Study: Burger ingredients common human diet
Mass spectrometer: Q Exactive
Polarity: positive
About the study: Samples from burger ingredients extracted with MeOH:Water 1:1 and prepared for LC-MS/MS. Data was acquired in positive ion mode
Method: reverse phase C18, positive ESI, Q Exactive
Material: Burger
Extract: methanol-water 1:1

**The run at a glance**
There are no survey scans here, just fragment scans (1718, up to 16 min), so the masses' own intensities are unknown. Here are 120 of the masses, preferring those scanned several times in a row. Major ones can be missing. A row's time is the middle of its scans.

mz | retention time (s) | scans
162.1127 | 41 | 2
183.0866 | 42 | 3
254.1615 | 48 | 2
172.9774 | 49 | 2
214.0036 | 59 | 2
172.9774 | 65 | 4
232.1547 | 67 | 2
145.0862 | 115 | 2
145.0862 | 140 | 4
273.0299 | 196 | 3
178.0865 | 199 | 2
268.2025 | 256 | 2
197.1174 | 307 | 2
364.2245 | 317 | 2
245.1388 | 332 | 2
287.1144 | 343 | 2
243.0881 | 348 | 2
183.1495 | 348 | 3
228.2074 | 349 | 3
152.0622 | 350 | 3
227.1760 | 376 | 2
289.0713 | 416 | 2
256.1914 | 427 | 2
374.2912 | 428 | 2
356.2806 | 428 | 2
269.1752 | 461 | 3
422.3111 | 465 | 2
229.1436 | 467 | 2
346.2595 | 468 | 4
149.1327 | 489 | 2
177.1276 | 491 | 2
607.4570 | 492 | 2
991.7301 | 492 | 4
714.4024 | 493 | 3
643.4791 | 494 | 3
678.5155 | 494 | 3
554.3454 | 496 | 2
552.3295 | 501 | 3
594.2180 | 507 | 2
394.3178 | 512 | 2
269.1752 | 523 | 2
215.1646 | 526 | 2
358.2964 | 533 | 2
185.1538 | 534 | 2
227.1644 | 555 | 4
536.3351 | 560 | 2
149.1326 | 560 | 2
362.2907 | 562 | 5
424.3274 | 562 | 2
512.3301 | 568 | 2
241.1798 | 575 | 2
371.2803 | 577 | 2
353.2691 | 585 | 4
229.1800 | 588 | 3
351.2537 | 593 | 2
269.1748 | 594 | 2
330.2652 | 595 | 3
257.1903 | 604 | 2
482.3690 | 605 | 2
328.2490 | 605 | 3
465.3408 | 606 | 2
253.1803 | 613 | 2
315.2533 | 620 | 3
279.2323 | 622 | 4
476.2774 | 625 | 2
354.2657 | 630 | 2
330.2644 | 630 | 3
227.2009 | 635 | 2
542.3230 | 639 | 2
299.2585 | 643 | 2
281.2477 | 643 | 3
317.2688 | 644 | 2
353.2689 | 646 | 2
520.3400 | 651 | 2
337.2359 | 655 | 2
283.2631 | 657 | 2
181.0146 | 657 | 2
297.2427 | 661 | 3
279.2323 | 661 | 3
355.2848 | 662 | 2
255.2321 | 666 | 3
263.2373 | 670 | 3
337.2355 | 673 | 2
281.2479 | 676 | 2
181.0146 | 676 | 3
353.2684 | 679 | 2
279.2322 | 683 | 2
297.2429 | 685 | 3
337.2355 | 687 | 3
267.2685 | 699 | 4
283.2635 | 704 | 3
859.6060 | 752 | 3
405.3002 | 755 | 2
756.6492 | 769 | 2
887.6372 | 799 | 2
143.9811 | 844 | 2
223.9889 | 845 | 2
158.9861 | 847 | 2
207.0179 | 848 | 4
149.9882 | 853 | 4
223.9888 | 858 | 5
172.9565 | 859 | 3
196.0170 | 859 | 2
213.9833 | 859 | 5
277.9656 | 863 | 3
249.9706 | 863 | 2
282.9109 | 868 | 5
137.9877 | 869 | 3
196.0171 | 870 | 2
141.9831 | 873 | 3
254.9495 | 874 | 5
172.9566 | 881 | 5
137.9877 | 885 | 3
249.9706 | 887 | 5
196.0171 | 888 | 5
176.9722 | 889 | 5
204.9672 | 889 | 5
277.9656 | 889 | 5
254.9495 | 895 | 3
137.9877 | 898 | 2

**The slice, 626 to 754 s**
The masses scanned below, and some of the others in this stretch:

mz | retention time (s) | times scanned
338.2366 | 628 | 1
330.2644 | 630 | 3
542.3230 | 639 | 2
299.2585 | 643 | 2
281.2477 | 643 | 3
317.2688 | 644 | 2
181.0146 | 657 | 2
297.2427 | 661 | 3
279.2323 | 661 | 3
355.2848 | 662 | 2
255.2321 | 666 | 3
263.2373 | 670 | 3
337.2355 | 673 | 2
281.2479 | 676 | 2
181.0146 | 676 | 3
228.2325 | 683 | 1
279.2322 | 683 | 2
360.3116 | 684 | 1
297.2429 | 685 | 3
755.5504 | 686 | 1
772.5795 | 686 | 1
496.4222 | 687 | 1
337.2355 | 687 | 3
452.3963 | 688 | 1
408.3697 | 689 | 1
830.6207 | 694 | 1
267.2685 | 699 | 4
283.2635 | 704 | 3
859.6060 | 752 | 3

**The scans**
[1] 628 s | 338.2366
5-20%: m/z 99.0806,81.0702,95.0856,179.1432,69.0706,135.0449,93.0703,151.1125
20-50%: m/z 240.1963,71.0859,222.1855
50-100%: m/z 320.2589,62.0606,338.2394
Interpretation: Small ions: 99.0806 C6H11O+, 95.0856 C7H11+, 93.0703 C7H9+, 81.0702 C6H9+, 71.0859 C5H11+, 69.0706 C5H9+, 62.0606 C2H8NO+.

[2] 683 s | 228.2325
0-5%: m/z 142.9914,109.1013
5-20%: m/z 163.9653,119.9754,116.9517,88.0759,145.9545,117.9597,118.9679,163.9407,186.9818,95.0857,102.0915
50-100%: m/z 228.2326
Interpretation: The ion is C14H30NO+.

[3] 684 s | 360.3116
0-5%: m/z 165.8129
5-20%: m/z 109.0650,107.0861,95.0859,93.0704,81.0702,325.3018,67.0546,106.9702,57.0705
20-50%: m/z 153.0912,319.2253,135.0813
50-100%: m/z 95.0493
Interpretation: Ion formula probably C20H42NO4+. The call may need more than this one scan. Confidence 0.57.
Peak formulas, by exact mass: 57.0705 C4H9+; 67.0546 C5H7+; 81.0702 C6H9+; 93.0704 C7H9+; 95.0493 C6H7O+; 95.0859 C7H11+; 107.0861 C8H11+; 109.0650 C7H9O+; 135.0813 C9H11O+; 153.0912 C9H13O2+

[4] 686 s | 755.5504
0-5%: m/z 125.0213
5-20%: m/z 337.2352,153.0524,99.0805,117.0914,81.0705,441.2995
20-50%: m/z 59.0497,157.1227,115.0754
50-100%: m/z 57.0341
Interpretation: Ion formula probably C39H79O13+. Another ion of the same compound would help confirm this. Confidence 0.59.
Peak formulas, by exact mass: 57.0341 C3H5O+; 59.0497 C3H7O+; 81.0705 C6H9+; 99.0805 C6H11O+; 115.0754 C6H11O2+; 117.0914 C6H13O2+; 157.1227 C9H17O2+

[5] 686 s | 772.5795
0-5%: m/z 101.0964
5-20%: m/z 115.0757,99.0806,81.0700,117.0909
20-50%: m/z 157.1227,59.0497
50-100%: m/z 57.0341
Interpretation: Ion C39H82NO13+, likely [M+NH4]+ of C39H78O13; structure open. Confidence 0.82.
Peak formulas, by exact mass: 57.0341 C3H5O+; 59.0497 C3H7O+; 81.0700 C6H9+; 99.0806 C6H11O+; 101.0964 C6H13O+; 115.0757 C6H11O2+; 117.0909 C6H13O2+; 157.1227 C9H17O2+
Structure candidates for C39H78O13 [M+NH4]+, most likely first: C=CCOCC(C)OCC(C)OCC(C)OCC(C)OCC(C)OCC(C)OCC(C)OCC(C)OCC(C)OCC(C)OCC(C)OCC(C)O (in silico) 0.13; C=CCOC(C)COC(C)COC(C)COC(C)COC(C)COC(C)COC(C)COC(C)COC(C)COC(C)COC(C)COC(C)CO (in silico) 0.06; not listed 0.81

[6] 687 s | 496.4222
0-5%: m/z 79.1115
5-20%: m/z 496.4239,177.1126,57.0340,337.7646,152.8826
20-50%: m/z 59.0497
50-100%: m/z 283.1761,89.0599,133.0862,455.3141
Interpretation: Ion C26H58NO7+, likely [M+NH4]+ of C26H54O7; structure open. Confidence 0.88.
Peak formulas, by exact mass: 57.0340 C3H5O+; 59.0497 C3H7O+; 283.1761 C12H27O7+; 496.4239 precursor

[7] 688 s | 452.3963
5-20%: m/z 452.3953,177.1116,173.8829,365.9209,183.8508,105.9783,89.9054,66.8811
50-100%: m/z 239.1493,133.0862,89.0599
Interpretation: [M+NH4]+ of C24H50O6; probably CCCCCCCCCCCCCCOCCOCCOCCOCCOCCO or a near isomer. Confidence 0.73. Class: Organooxygen compounds.
Peak formulas, by exact mass: 239.1493 C10H23O6+; 452.3953 precursor

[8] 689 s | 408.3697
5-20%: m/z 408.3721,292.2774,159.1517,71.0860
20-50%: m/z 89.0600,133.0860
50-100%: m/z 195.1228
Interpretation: Ion C22H50NO5+, likely [M+NH4]+ of C22H46O5; structure open. Confidence 0.84. Class: Organooxygen compounds.
Peak formulas, by exact mass: 71.0860 C5H11+; 195.1228 C8H19O5+; 408.3721 precursor
Structure candidates for C22H46O5 [M+NH4]+, most likely first: 2-[2-[2-(2-tetradecoxyethoxy)ethoxy]ethoxy]ethanol, CCCCCCCCCCCCCCOCCOCCOCCOCCO 0.30; CCCCCCCCCCCCC(C)OCCOCCOCCOCCO (in silico) 0.03; not listed 0.67

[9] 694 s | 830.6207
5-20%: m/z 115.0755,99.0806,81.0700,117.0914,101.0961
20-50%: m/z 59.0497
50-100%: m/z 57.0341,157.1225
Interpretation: Ion C42H88NO14+, likely [M+NH4]+ of C42H84O14; structure open. Confidence 0.83.
Peak formulas, by exact mass: 57.0341 C3H5O+; 59.0497 C3H7O+; 81.0700 C6H9+; 99.0806 C6H11O+; 101.0961 C6H13O+; 115.0755 C6H11O2+; 117.0914 C6H13O2+; 157.1225 C9H17O2+
Structure candidates for C42H84O14 [M+NH4]+, most likely first: C=CCOC(C)COC(C)COC(C)COC(C)COC(C)COC(C)COC(C)COC(C)COC(C)COC(C)COC(C)COC(C)COC(C)CO (in silico) 0.15; C=CCOCC(C)OCC(C)OCC(C)OCC(C)OCC(C)OCC(C)OCC(C)OCC(C)OCC(C)OCC(C)OCC(C)OCC(C)OCC(C)O (in silico) 0.06; not listed 0.79

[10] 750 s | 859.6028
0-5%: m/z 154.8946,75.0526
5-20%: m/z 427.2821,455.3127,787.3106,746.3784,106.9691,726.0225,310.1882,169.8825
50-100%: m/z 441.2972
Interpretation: Ion formula probably C52H84NaO8+. A better scan would help confirm this. Confidence 0.78.
Peak formulas, by exact mass: 427.2821 C25H40NaO4+; 441.2972 C26H42NaO4+; 455.3127 C27H44NaO4+

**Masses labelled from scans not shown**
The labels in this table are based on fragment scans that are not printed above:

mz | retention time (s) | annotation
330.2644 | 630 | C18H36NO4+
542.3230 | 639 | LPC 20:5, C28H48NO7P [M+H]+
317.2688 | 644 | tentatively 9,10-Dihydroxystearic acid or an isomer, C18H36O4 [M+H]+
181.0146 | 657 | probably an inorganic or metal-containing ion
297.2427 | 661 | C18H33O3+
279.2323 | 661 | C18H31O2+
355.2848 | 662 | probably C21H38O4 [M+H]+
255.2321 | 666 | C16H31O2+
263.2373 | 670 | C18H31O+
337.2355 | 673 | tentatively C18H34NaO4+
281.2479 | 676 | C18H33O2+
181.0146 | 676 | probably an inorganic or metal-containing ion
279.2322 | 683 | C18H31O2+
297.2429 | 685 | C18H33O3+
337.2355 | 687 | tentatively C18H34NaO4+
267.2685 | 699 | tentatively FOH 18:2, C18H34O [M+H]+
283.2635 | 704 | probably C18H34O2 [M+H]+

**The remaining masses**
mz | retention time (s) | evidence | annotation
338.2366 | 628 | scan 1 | not assigned
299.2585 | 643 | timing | probably [M+H-H2O]+ of the molecule that gives 317.2688 (tentatively 9,10-Dihydroxystearic acid or an isomer)
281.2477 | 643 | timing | probably [M+H-2H2O]+ of the molecule that gives 317.2688 (tentatively 9,10-Dihydroxystearic acid or an isomer)
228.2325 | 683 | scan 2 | probably C14H30NO+
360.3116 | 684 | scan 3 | tentatively C20H42NO4+
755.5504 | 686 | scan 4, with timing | probably [M+H]+ of the molecule that gives 772.5795 (C39H78O13)
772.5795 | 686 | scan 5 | probably C39H78O13 [M+NH4]+
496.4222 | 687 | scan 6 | probably C26H54O7 [M+NH4]+
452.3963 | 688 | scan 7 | likely CCCCCCCCCCCCCCOCCOCCOCCOCCOCCO or an isomer, C24H50O6 [M+NH4]+, usually a lab contaminant
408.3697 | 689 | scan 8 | probably C22H46O5 [M+NH4]+
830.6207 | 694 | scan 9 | probably C42H84O14 [M+NH4]+
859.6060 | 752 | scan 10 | tentatively C52H84NaO8+

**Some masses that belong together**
- At 644 s, 3 masses probably come from one molecule, tentatively 9,10-Dihydroxystearic acid or an isomer (C18H36O4): 317.2688 [M+H]+, 299.2585 [M+H-H2O]+ and 281.2477 [M+H-2H2O]+.
- At 686 s, 2 masses probably come from one molecule, C39H78O13: 772.5795 [M+NH4]+ and 755.5504 [M+H]+.